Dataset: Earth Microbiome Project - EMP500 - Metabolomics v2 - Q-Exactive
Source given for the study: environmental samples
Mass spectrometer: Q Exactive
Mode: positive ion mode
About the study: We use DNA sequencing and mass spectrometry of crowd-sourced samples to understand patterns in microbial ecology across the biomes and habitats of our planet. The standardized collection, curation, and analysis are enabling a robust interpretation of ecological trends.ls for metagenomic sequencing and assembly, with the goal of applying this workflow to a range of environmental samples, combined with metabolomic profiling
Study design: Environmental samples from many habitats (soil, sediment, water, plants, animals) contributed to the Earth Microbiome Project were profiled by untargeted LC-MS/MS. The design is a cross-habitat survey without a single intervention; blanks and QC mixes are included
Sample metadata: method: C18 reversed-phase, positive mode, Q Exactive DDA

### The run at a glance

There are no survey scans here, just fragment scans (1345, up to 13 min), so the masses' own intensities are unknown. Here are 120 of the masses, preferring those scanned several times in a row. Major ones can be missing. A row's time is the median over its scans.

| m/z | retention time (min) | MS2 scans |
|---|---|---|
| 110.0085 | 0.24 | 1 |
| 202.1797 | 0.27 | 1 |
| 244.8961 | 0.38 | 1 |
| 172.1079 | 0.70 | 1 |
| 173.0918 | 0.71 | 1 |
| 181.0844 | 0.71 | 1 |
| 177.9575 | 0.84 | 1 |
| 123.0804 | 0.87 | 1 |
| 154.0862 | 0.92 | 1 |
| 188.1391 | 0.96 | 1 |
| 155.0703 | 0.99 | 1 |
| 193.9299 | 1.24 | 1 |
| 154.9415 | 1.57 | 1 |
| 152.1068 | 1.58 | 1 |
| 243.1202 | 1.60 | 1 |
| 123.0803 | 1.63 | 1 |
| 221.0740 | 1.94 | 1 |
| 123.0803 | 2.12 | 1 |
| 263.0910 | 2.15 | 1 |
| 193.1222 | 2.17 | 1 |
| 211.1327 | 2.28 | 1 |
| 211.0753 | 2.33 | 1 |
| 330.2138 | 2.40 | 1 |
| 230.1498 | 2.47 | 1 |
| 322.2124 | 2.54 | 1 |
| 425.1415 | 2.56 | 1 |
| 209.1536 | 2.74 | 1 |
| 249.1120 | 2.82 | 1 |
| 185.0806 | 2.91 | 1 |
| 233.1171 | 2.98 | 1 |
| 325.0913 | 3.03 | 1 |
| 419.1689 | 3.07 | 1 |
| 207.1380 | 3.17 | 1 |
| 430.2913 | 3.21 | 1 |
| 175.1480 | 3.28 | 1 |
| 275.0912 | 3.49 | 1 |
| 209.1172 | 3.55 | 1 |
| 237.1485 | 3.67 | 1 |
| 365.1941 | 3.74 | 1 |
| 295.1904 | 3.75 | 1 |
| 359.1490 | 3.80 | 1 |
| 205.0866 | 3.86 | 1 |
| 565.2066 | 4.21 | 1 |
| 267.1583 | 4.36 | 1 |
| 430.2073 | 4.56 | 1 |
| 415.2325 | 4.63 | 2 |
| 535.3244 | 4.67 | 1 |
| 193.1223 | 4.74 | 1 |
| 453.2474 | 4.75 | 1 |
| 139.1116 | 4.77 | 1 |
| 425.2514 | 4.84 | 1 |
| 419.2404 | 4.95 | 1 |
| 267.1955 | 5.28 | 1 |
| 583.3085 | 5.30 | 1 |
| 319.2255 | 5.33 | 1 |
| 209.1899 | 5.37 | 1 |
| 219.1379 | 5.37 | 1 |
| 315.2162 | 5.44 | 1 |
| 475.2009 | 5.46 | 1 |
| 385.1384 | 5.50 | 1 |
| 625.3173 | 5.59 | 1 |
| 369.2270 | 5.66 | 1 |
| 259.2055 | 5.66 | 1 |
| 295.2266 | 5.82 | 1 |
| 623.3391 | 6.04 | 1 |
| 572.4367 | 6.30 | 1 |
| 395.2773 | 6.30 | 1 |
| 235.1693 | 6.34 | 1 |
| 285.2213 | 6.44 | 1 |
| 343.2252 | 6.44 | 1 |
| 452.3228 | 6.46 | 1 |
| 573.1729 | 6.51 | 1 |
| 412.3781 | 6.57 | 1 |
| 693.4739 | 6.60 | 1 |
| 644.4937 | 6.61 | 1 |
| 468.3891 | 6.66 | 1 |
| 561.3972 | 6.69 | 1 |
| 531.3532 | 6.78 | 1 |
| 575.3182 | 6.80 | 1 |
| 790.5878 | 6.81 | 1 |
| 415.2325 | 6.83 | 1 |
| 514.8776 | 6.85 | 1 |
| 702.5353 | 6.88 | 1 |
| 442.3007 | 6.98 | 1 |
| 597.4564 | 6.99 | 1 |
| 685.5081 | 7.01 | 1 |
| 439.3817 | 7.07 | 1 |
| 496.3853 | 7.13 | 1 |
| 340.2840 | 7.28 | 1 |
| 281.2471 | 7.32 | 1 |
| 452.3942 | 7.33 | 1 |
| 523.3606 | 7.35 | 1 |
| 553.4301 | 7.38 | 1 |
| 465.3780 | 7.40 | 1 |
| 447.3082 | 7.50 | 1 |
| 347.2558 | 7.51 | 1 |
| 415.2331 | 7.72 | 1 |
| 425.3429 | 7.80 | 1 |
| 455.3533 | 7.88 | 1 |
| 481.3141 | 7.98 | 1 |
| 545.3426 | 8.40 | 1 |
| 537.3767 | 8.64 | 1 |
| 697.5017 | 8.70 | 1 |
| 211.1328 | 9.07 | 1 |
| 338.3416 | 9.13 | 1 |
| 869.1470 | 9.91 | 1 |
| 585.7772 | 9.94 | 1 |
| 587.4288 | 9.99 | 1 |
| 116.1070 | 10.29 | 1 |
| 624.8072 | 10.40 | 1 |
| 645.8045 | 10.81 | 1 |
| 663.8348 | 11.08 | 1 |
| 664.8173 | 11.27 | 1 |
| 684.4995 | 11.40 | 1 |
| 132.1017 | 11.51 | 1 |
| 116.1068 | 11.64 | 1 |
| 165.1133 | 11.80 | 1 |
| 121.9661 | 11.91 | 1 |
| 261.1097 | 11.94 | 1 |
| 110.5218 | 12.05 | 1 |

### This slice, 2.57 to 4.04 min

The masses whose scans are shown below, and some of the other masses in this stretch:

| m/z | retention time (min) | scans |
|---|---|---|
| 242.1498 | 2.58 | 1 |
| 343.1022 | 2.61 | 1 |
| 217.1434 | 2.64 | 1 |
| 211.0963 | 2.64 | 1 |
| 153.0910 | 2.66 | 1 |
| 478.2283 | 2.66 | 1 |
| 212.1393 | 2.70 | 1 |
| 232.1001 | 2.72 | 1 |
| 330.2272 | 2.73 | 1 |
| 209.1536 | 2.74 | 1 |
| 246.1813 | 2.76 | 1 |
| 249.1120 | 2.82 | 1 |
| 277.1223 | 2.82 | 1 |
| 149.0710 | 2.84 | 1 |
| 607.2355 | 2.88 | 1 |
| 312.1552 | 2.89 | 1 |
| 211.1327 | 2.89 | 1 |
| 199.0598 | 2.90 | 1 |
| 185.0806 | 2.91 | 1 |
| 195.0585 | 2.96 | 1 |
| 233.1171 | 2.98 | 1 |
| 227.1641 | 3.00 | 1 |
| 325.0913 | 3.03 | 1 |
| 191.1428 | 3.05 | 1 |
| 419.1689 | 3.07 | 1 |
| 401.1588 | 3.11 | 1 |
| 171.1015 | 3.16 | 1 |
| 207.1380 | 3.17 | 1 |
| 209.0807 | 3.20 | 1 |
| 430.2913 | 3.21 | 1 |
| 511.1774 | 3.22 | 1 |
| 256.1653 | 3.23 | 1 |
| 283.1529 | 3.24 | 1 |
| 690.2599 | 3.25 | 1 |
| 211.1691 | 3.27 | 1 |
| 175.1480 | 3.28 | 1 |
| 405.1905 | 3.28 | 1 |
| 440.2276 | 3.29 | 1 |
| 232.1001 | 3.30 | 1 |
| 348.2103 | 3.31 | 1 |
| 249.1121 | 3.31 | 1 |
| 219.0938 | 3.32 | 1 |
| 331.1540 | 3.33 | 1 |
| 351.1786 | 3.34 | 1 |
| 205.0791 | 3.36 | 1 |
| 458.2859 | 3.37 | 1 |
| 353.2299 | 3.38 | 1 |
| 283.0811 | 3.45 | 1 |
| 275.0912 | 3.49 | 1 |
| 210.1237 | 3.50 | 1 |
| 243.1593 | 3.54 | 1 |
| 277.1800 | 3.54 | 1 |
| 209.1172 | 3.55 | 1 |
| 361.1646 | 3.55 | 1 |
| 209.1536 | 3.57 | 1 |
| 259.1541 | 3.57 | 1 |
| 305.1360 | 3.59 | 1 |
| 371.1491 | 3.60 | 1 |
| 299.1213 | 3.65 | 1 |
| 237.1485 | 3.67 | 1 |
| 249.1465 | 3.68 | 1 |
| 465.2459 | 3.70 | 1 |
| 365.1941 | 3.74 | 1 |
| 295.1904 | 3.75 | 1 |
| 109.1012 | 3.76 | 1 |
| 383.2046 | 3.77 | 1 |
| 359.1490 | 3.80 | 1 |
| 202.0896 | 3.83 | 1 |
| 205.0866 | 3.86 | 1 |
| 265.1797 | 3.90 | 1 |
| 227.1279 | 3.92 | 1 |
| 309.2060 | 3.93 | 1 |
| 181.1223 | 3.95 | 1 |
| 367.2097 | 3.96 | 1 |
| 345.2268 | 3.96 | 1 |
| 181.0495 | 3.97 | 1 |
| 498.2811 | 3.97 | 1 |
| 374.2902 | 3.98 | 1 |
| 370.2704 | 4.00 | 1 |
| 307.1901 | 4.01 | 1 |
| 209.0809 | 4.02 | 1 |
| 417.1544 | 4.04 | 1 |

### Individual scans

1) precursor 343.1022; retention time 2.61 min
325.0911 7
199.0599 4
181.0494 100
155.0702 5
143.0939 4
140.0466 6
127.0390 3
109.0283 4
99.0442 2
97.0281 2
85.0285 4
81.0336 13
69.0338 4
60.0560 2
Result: Ion formula C15H19O9+; adduct and structure open. Confidence 1.00. Likely class: Tannins.
Peaks:
- 69.0338: C4H5O+
- 81.0336: C5H5O+
- 109.0283: C6H5O2+
- 155.0702: C8H11O3+
- 181.0494: C9H9O4+
- 325.0911: C15H17O8+

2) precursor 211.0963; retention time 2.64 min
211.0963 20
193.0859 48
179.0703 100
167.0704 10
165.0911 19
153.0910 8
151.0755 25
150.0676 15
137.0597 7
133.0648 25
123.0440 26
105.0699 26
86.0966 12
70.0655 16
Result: Formula only (level 4): C11H14O4, [M+H]+.
Peaks:
- 105.0699: C8H9+
- 123.0440: C7H7O2+
- 133.0648: C9H9O+
- 137.0597: C8H9O2+
- 150.0676: C9H10O2+•
- 151.0755: C9H11O2+
- 153.0910: C9H13O2+
- 165.0911: C10H13O2+
- 167.0704: C9H11O3+
- 179.0703: C10H11O3+
- 193.0859: C11H13O3+
- 211.0963: C11H15O4+ precursor

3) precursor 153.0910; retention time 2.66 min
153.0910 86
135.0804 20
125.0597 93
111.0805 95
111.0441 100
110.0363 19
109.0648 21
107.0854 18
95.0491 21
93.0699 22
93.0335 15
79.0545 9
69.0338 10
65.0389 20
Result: Ion formula C9H13O2+; adduct and structure open. Confidence 1.00.
Peaks:
- 65.0389: C5H5+
- 69.0338: C4H5O+
- 79.0545: C6H7+
- 93.0335: C6H5O+
- 93.0699: C7H9+
- 95.0491: C6H7O+
- 107.0854: C8H11+
- 109.0648: C7H9O+
- 110.0363: C6H6O2+•
- 111.0441: C6H7O2+
- 111.0805: C7H11O+
- 125.0597: C7H9O2+
- 135.0804: C9H11O+
- 153.0910: C9H13O2+ precursor

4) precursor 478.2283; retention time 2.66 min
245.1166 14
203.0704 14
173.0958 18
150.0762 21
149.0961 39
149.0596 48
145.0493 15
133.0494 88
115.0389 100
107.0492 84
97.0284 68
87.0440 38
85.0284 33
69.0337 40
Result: Ion formula C21H36NO11+; adduct and structure open. Confidence 1.00. Likely class: Fatty Acyls.
Peaks:
- 69.0337: C4H5O+
- 85.0284: C4H5O2+
- 87.0440: C4H7O2+
- 97.0284: C5H5O2+
- 107.0492: C7H7O+
- 115.0389: C5H7O3+
- 133.0494: C5H9O4+
- 145.0493: C6H9O4+
- 149.0596: C9H9O2+
- 149.0961: C10H13O+
- 150.0762: C5H12NO4+
- 173.0958: C12H13O+
- 203.0704: C12H11O3+
- 245.1166: C15H17O3+

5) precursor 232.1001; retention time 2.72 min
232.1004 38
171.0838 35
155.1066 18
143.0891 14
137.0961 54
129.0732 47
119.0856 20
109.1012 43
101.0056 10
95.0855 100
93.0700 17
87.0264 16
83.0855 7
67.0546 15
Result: Ion formula C10H18NO3S+; adduct and structure open. Confidence 0.99.
Peaks:
- 67.0546: C5H7+
- 83.0855: C6H11+
- 87.0264: C4H7S+
- 93.0700: C7H9+
- 95.0855: C7H11+
- 101.0056: C4H5OS+
- 109.1012: C8H13+
- 119.0856: C9H11+
- 129.0732: C7H13S+
- 137.0961: C9H13O+
- 143.0891: C8H15S+
- 155.1066: C9H15O2+
- 171.0838: C9H15OS+
- 232.1004: C10H18NO3S+ precursor

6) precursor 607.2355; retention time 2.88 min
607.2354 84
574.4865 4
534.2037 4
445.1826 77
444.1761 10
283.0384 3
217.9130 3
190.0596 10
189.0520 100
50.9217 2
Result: Ion C28H40NaO13+, likely [M+Na]+ of C28H40O13; structure open. Confidence 0.97. Likely class: Lignan glycosides.
Peaks:
- 189.0520: C9H10NaO3+
- 190.0596: C9H11NaO3+•
- 445.1826: C22H30NaO8+
- 607.2354: C28H40NaO13+ precursor
Chance of each structure for C28H40O13 [M+Na]+:
- COc1cc(CC(CO)C(CO)Cc2cc(OC)c(OC3OC(CO)C(O)C(O)C3O)c(OC)c2)cc(OC)c1O: 0.45
- COCC(Cc1cc(OC)c(O)c(OC)c1)C(COC1OC(CO)C(O)C(O)C1O)Cc1cc(O)c(O)c(OC)c1: 0.04
- COc1cc(CC(CO)C(COC2OC(CO)C(O)C(O)C2O)Cc2cc(OC)c(O)c(OC)c2)cc(OC)c1O: 0.03
- none of these: 0.48

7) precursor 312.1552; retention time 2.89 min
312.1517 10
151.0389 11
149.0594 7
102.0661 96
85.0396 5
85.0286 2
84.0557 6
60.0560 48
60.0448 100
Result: Ion C14H22N3O5+, likely [M+H]+ of C14H21N3O5; structure open. Confidence 0.73.
Peaks:
- 60.0448: C2H6NO+
- 84.0557: C3H6N3+
- 85.0396: C3H5N2O+
- 102.0661: C3H8N3O+
- 149.0594: C9H9O2+
- 151.0389: C8H7O3+
- 312.1517: C14H22N3O5+ precursor

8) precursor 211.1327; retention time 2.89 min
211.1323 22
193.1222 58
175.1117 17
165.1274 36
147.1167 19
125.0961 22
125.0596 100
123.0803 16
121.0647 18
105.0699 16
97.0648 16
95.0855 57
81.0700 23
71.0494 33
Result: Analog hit: 5-(6-Methyl-6-hydroxyheptyl)furan-2(5H)-one | CC(C)(O)CCCCCC1C=CC(=O)O1 | [M+H-H2O]+ | delta +15.9949 | +O. Ion formula C12H19O3+. The link is tentative.
Peaks:
- 71.0494: C4H7O+
- 81.0700: C6H9+
- 95.0855: C7H11+
- 97.0648: C6H9O+
- 105.0699: C8H9+
- 121.0647: C8H9O+
- 123.0803: C8H11O+
- 125.0596: C7H9O2+
- 125.0961: C8H13O+
- 147.1167: C11H15+
- 165.1274: C11H17O+
- 175.1117: C12H15O+
- 193.1222: C12H17O2+
- 211.1323: C12H19O3+ precursor

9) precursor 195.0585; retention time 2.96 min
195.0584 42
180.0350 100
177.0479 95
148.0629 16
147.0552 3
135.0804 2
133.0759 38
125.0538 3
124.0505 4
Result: Ion C9H11N2OS+, likely [M+H]+ of C9H10N2OS; structure open. Confidence 0.93.
Peaks:
- 133.0759: C8H9N2+
- 148.0629: C8H8N2O+•
- 177.0479: C9H9N2S+
- 180.0350: C8H8N2OS+•
- 195.0584: C9H11N2OS+ precursor

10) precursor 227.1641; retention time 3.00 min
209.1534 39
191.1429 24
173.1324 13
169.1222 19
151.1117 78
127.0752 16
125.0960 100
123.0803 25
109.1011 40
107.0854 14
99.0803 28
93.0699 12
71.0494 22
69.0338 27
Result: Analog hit: 10-Hydroxydecanoic acid | O=C(O)CCCCCCCCCO | [M+H-H2O]+ | delta +56.0262 | +C3H4O. That gives C13H23O3+. The formula is firmer than the structure.
Peaks:
- 69.0338: C4H5O+
- 71.0494: C4H7O+
- 93.0699: C7H9+
- 99.0803: C6H11O+
- 107.0854: C8H11+
- 109.1011: C8H13+
- 123.0803: C8H11O+
- 125.0960: C8H13O+
- 127.0752: C7H11O2+
- 151.1117: C10H15O+
- 169.1222: C10H17O2+
- 191.1429: C13H19O+
- 209.1534: C13H21O2+

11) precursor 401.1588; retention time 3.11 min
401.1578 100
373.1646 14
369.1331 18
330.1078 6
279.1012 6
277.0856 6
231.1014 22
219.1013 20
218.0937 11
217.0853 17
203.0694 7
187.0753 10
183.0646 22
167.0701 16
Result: Ion formula C22H25O7+; adduct and structure open. Confidence 1.00.
Peaks:
- 167.0701: C9H11O3+
- 183.0646: C9H11O4+
- 187.0753: C12H11O2+
- 203.0694: C12H11O3+
- 217.0853: C13H13O3+
- 218.0937: C13H14O3+•
- 219.1013: C13H15O3+
- 231.1014: C14H15O3+
- 279.1012: C18H15O3+
- 369.1331: C21H21O6+
- 373.1646: C21H25O6+
- 401.1578: C22H25O7+ precursor
Chance of each structure for C22H26O8 [M+H-H2O]+:
- COc1cc2c(c(OC)c1O)C1c3c(cc(OC)c(O)c3OC)OCC(C2)C1CO: 0.07
- syringaresinol, COc1cc(C2OCC3C(c4cc(OC)c(O)c(OC)c4)OCC23)cc(OC)c1O: 0.05
- none of these: 0.88

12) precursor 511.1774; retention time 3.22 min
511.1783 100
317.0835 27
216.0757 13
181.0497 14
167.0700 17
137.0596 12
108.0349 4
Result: Ion C22H32NaO12+, likely [M+Na]+ of C22H32O12; structure open. Confidence 0.91. Likely class: Organooxygen compounds.
Peaks:
- 137.0596: C8H9O2+
- 167.0700: C9H11O3+
- 181.0497: C9H9O4+
- 216.0757: C11H13NaO3+•
- 317.0835: C11H18NaO9+
- 511.1783: C22H32NaO12+ precursor
Chance of each structure for C22H32O12 [M+Na]+:
- C=CCc1cc(OC)c(OC2OC(COC3OCC(O)(CO)C3O)C(O)C(O)C2O)c(OC)c1 (in silico): 0.06
- CC=Cc1cc(OC)c(OC2OC(COC3OCC(O)C(O)C3O)C(O)C(O)C2O)c(OC)c1: 0.04
- none of these: 0.90

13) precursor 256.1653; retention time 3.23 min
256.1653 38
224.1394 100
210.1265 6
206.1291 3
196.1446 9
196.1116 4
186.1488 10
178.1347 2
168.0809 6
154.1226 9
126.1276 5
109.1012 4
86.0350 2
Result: Ion C12H22N3O3+, likely [M+H]+ of C12H21N3O3; structure open. Confidence 0.74.
Peaks:
- 126.1276: C8H16N+
- 154.1226: C9H16NO+
- 186.1488: C10H20NO2+
- 196.1446: C10H18N3O+
- 224.1394: C11H18N3O2+
- 256.1653: C12H22N3O3+ precursor

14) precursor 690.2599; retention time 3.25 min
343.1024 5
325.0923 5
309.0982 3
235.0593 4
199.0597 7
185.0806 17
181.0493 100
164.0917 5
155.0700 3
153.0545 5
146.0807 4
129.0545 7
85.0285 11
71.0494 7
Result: Ion C30H44NO17+, likely [M+NH4]+ of C30H40O17; structure open. Confidence 0.99. Likely class: Tannins.
Peaks:
- 71.0494: C4H7O+
- 85.0285: C4H5O2+
- 129.0545: C6H9O3+
- 153.0545: C8H9O3+
- 164.0917: C6H14NO4+
- 181.0493: C9H9O4+
- 185.0806: C9H13O4+
- 199.0597: C9H11O5+
- 235.0593: C12H11O5+
- 325.0923: C15H17O8+
- 343.1024: C15H19O9+
Chance of each structure for C30H40O17 [M+NH4]+:
- COc1cc(OC)c(OC2OC(COC(=O)c3cc(OC)c(OC4OC(C)C(O)C(O)C4O)c(OC)c3)C(O)C(O)C2O)c(OC)c1 (in silico): 0.07
- COc1cc(OC2OC(COC(=O)c3cc(OC)c(OC4OC(C)C(O)C(O)C4O)c(OC)c3)C(O)C(O)C2O)cc(OC)c1OC (in silico): 0.06
- none of these: 0.87

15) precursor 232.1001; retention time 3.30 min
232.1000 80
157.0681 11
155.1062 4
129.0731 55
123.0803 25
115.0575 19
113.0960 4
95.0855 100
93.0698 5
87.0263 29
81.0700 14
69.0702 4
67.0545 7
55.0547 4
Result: Ion formula C10H18NO3S+; adduct and structure open. Confidence 0.95.
Peaks:
- 67.0545: C5H7+
- 81.0700: C6H9+
- 87.0263: C4H7S+
- 93.0698: C7H9+
- 95.0855: C7H11+
- 113.0960: C7H13O+
- 115.0575: C6H11S+
- 123.0803: C8H11O+
- 129.0731: C7H13S+
- 155.1062: C9H15O2+
- 157.0681: C8H13OS+
- 232.1000: C10H18NO3S+ precursor

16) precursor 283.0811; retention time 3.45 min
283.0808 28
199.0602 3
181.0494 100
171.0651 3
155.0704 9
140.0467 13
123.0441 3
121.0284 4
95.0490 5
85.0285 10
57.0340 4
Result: Ion C13H15O7+, likely [M+H]+ of C13H14O7; structure open. Confidence 0.80. Likely class: Benzene and substituted derivatives.
Peaks:
- 85.0285: C4H5O2+
- 95.0490: C6H7O+
- 140.0467: C7H8O3+•
- 155.0704: C8H11O3+
- 181.0494: C9H9O4+
- 283.0808: C13H15O7+ precursor
Chance of each structure for C13H14O7 [M+H]+:
- COc1cc(C(=O)OC2COC(=O)C2)cc(OC)c1O (in silico): 0.19
- none of these: 0.81

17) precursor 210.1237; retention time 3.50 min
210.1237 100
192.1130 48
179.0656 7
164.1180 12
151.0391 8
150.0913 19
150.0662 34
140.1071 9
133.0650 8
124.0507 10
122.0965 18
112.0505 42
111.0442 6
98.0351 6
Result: Ion C10H16N3O2+, likely [M+H]+ of C10H15N3O2; structure open. Confidence 0.84.
Peaks:
- 98.0351: C3H4N3O+
- 111.0442: C6H7O2+
- 112.0505: C4H6N3O+
- 122.0965: C8H12N+
- 124.0507: C5H6N3O+
- 133.0650: C9H9O+
- 140.1071: C8H14NO+
- 150.0662: C7H8N3O+
- 150.0913: C9H12NO+
- 164.1180: C9H14N3+
- 192.1130: C10H14N3O+
- 210.1237: C10H16N3O2+ precursor

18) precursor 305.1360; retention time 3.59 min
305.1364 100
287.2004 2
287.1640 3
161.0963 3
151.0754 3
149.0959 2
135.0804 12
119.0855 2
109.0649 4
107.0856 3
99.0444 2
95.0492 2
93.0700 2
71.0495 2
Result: Ion C15H22NaO5+, likely [M+Na]+ of C15H22O5; structure open. Confidence 0.94.
Peaks:
- 71.0495: C4H7O+
- 93.0700: C7H9+
- 95.0492: C6H7O+
- 99.0444: C5H7O2+
- 107.0856: C8H11+
- 109.0649: C7H9O+
- 119.0855: C9H11+
- 135.0804: C9H11O+
- 149.0959: C10H13O+
- 151.0754: C9H11O2+
- 161.0963: C11H13O+
- 305.1364: C15H22NaO5+ precursor
Chance of each structure for C15H22O5 [M+Na]+:
- artemisinin, CC1CCC2C(C)C(=O)OC3OC4(C)CCC1C32OO4: 0.08
- Scirpentriol, CC1=CC2OC3C(O)C(O)C(C)(C2(CO)CC1)C31CO1: 0.03
- CC(C=CC1(O)C2(C)COC1(C)CC(O)C2)=CC(=O)O: 0.03
- none of these: 0.86

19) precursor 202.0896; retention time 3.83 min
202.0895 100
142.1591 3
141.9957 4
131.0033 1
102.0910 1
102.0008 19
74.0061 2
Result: Tentative composition C9H16NO2S+. Confidence 0.68.
Peaks:
- 74.0061: C2H4NS+
- 102.0008: C3H4NOS+
- 202.0895: C9H16NO2S+ precursor

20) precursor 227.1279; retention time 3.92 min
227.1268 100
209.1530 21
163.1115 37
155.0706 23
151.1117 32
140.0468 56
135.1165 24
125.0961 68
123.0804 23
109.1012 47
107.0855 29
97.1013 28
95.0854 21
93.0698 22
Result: Ion C12H19O4+, likely [M+H]+ of C12H18O4; structure open. Confidence 0.79.
Peaks:
- 93.0698: C7H9+
- 95.0854: C7H11+
- 97.1013: C7H13+
- 107.0855: C8H11+
- 109.1012: C8H13+
- 123.0804: C8H11O+
- 125.0961: C8H13O+
- 135.1165: C10H15+
- 140.0468: C7H8O3+•
- 151.1117: C10H15O+
- 155.0706: C8H11O3+
- 163.1115: C11H15O+
- 227.1268: C12H19O4+ precursor

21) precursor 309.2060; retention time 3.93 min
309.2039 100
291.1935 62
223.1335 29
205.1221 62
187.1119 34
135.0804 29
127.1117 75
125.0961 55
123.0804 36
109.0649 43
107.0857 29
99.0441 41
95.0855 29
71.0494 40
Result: Fragments with one fitting formula: 135.0804 C9H11O+, 127.1117 C8H15O+, 125.0961 C8H13O+, 123.0804 C8H11O+, 109.0649 C7H9O+, 107.0857 C8H11+, 99.0441 C5H7O2+, 95.0855 C7H11+, 71.0494 C4H7O+. Formula: undetermined. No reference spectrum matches.

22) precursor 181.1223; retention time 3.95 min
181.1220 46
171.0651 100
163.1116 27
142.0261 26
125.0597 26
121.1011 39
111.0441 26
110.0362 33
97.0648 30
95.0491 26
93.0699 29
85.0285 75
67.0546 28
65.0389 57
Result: Ion formula C11H17O2+; adduct and structure open. Confidence 1.00.
Peaks:
- 65.0389: C5H5+
- 67.0546: C5H7+
- 85.0285: C4H5O2+
- 93.0699: C7H9+
- 95.0491: C6H7O+
- 97.0648: C6H9O+
- 110.0362: C6H6O2+•
- 111.0441: C6H7O2+
- 121.1011: C9H13+
- 125.0597: C7H9O2+
- 163.1116: C11H15O+
- 181.1220: C11H17O2+ precursor

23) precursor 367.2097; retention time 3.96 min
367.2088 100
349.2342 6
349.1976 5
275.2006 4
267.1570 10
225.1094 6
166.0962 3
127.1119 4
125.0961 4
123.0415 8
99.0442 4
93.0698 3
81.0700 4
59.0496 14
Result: Tentative composition C18H32NaO6+. Another ion of the same compound would help confirm this. Confidence 0.85.
Peaks:
- 59.0496: C3H7O+
- 81.0700: C6H9+
- 93.0698: C7H9+
- 99.0442: C5H7O2+
- 123.0415: C5H8NaO2+
- 125.0961: C8H13O+
- 127.1119: C8H15O+
- 225.1094: C10H18NaO4+
- 267.1570: C13H24NaO4+
- 275.2006: C18H27O2+
- 349.1976: C18H30NaO5+
- 367.2088: C18H32NaO6+ precursor

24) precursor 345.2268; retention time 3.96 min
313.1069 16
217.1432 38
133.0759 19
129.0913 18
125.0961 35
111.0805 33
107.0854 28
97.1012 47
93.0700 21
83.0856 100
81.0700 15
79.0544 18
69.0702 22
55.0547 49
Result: Tentative composition C18H33O6+.
Peaks:
- 55.0547: C4H7+
- 69.0702: C5H9+
- 79.0544: C6H7+
- 81.0700: C6H9+
- 83.0856: C6H11+
- 93.0700: C7H9+
- 97.1012: C7H13+
- 107.0854: C8H11+
- 111.0805: C7H11O+
- 125.0961: C8H13O+
- 129.0913: C7H13O2+
- 217.1432: C11H21O4+

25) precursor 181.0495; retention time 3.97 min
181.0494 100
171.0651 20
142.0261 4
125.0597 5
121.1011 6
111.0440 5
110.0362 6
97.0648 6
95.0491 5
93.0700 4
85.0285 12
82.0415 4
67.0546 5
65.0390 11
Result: Ion formula C9H9O4+; adduct and structure open. Confidence 1.00.
Peaks:
- 65.0390: C5H5+
- 67.0546: C5H7+
- 85.0285: C4H5O2+
- 93.0700: C7H9+
- 95.0491: C6H7O+
- 97.0648: C6H9O+
- 110.0362: C6H6O2+•
- 111.0440: C6H7O2+
- 125.0597: C7H9O2+
- 142.0261: C6H6O4+•
- 181.0494: C9H9O4+ precursor

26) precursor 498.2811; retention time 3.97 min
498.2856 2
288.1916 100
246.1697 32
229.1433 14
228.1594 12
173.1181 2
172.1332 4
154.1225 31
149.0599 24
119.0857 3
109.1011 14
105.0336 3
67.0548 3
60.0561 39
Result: Tentative composition C24H40N3O8+. Confidence 0.51.
Peaks:
- 109.1011: C8H13+
- 149.0599: C9H9O2+
- 154.1225: C9H16NO+
- 172.1332: C9H18NO2+
- 228.1594: C12H22NO3+
- 229.1433: C12H21O4+
- 246.1697: C12H24NO4+
- 288.1916: C13H26N3O4+
- 498.2856: C24H40N3O8+ precursor

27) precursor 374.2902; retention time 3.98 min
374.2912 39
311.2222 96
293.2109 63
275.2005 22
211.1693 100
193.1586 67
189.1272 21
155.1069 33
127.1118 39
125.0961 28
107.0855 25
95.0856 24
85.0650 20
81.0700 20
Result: Tentative composition C20H40NO5+. A better scan would help confirm this. Confidence 0.76.
Peaks:
- 81.0700: C6H9+
- 85.0650: C5H9O+
- 95.0856: C7H11+
- 107.0855: C8H11+
- 125.0961: C8H13O+
- 127.1118: C8H15O+
- 155.1069: C9H15O2+
- 189.1272: C13H17O+
- 193.1586: C13H21O+
- 211.1693: C13H23O2+
- 275.2005: C18H27O2+
- 293.2109: C18H29O3+
- 311.2222: C18H31O4+
- 374.2912: C20H40NO5+ precursor

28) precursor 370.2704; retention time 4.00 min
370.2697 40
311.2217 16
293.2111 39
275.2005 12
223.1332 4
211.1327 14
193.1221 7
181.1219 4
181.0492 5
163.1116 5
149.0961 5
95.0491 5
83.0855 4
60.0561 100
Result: Tentative formulas, best first: C19H36N3O4+ 0.86. Top candidate: [M+H]+ of C19H35N3O4. Under C19H36N3O4+: fragments: 311.2217 C18H31O4+, 293.2111 C18H29O3+, 275.2005 C18H27O2+, 223.1332 C13H19O3+, 211.1327 C12H19O3+, 193.1221 C12H17O2+, 181.1219 C11H17O2+, 181.0492 C9H9O4+, 163.1116 C11H15O+, 149.0961 C10H13O+, 95.0491 C6H7O+, 83.0855 C6H11+. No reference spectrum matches.

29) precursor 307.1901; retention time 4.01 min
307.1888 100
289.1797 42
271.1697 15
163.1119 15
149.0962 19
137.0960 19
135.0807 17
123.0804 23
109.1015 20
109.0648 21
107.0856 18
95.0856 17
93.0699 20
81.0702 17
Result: Ion formula C18H27O4+; adduct and structure open. A better scan would help confirm this. Confidence 0.95.
Peaks:
- 81.0702: C6H9+
- 93.0699: C7H9+
- 95.0856: C7H11+
- 107.0856: C8H11+
- 109.0648: C7H9O+
- 109.1015: C8H13+
- 123.0804: C8H11O+
- 135.0807: C9H11O+
- 137.0960: C9H13O+
- 149.0962: C10H13O+
- 163.1119: C11H15O+
- 271.1697: C18H23O2+
- 289.1797: C18H25O3+
- 307.1888: C18H27O4+ precursor

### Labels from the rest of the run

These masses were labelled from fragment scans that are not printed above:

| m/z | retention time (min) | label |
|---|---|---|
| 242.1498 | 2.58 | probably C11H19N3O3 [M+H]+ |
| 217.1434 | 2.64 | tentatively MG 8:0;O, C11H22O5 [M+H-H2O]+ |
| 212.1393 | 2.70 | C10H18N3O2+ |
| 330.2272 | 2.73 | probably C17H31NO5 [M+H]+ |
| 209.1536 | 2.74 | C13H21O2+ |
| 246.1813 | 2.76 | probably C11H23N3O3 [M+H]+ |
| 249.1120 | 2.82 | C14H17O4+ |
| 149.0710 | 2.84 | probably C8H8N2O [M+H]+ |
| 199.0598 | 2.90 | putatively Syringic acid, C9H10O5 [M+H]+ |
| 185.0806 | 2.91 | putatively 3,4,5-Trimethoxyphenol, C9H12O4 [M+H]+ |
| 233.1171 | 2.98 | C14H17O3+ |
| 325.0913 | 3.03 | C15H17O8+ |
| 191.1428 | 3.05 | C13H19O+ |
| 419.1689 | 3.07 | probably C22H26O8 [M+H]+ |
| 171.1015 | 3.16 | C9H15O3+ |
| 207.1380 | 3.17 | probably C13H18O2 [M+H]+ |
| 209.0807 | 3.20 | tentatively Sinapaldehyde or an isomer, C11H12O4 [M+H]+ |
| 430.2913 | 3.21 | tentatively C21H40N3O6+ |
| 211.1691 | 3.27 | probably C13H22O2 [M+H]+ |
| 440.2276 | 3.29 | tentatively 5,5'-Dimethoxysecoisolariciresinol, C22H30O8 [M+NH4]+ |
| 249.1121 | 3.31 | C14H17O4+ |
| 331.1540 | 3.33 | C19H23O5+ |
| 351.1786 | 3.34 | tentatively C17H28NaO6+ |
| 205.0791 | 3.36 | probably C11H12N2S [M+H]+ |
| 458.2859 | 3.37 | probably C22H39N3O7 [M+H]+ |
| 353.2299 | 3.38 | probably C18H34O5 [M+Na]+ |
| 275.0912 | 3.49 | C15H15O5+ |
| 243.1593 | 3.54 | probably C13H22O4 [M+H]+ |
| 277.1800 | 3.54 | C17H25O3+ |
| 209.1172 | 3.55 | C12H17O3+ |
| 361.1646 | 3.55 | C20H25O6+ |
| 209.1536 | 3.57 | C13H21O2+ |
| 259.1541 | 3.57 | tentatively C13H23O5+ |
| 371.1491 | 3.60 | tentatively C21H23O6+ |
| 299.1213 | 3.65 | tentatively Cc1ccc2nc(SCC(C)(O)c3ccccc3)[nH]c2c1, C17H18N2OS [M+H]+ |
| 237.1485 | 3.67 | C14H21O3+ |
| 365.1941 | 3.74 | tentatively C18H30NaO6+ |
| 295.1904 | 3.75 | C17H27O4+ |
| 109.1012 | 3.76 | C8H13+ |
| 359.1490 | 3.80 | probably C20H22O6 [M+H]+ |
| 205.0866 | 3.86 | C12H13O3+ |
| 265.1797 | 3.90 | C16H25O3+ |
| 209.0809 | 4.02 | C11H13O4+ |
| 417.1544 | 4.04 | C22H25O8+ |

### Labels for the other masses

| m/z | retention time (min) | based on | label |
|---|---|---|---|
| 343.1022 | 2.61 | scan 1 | C15H19O9+ |
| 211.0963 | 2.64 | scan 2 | probably C11H14O4 [M+H]+ |
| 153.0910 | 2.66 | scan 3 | C9H13O2+ |
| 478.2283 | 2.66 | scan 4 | C21H36NO11+ |
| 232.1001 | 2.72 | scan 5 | C10H18NO3S+ |
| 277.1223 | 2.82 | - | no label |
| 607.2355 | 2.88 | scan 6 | probably C28H40O13 [M+Na]+ |
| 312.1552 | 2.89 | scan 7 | probably C14H21N3O5 [M+H]+ |
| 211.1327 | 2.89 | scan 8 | C12H19O3+ |
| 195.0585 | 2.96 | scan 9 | probably C9H10N2OS [M+H]+ |
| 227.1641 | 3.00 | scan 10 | C13H23O3+ |
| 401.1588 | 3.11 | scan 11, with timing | probably [M+H-H2O]+ of the molecule that gives 419.1689 (C22H26O8) |
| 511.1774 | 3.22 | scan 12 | probably C22H32O12 [M+Na]+ |
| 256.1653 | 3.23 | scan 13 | probably C12H21N3O3 [M+H]+ |
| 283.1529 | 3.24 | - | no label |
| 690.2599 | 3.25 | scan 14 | probably C30H40O17 [M+NH4]+ |
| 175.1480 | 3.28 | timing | probably [M+H-2H2O]+ of the molecule that gives 211.1691 (C13H22O2) |
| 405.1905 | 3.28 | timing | probably [M+H-H2O]+ of the molecule that gives 440.2276 (tentatively 5,5'-Dimethoxysecoisolariciresinol) |
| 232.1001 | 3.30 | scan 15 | C10H18NO3S+ |
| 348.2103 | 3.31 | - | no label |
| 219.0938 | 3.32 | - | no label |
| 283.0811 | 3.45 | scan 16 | probably C13H14O7 [M+H]+ |
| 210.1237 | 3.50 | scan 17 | probably C10H15N3O2 [M+H]+ |
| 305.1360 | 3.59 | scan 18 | probably C15H22O5 [M+Na]+ |
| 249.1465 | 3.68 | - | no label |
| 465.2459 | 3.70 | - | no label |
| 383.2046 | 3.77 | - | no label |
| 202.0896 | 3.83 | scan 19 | tentatively C9H16NO2S+ |
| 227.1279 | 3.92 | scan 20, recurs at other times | probably C12H18O4 [M+H]+ (perhaps background, or a peak's tail) |
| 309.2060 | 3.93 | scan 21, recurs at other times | no label (perhaps background, or a peak's tail) |
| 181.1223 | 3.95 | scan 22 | C11H17O2+ |
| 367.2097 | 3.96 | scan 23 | tentatively C18H32NaO6+ |
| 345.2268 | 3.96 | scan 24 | tentatively C18H33O6+ |
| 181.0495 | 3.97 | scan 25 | C9H9O4+ |
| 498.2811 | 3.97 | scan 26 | tentatively C24H40N3O8+ |
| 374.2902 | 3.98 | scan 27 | tentatively C20H40NO5+ |
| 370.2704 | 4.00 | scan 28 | no label |
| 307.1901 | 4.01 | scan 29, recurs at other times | probably C18H27O4+ (perhaps background, or a peak's tail) |

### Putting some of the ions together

- At 3.07 min, 2 masses probably come from one molecule, C22H26O8: 419.1689 [M+H]+ and 401.1588 [M+H-H2O]+.
- At 3.27 min, 2 masses probably come from one molecule, C13H22O2: 211.1691 [M+H]+ and 175.1480 [M+H-2H2O]+.
- At 3.29 min, 2 masses probably come from one molecule, tentatively 5,5'-Dimethoxysecoisolariciresinol (C22H30O8): 440.2276 [M+NH4]+ and 405.1905 [M+H-H2O]+.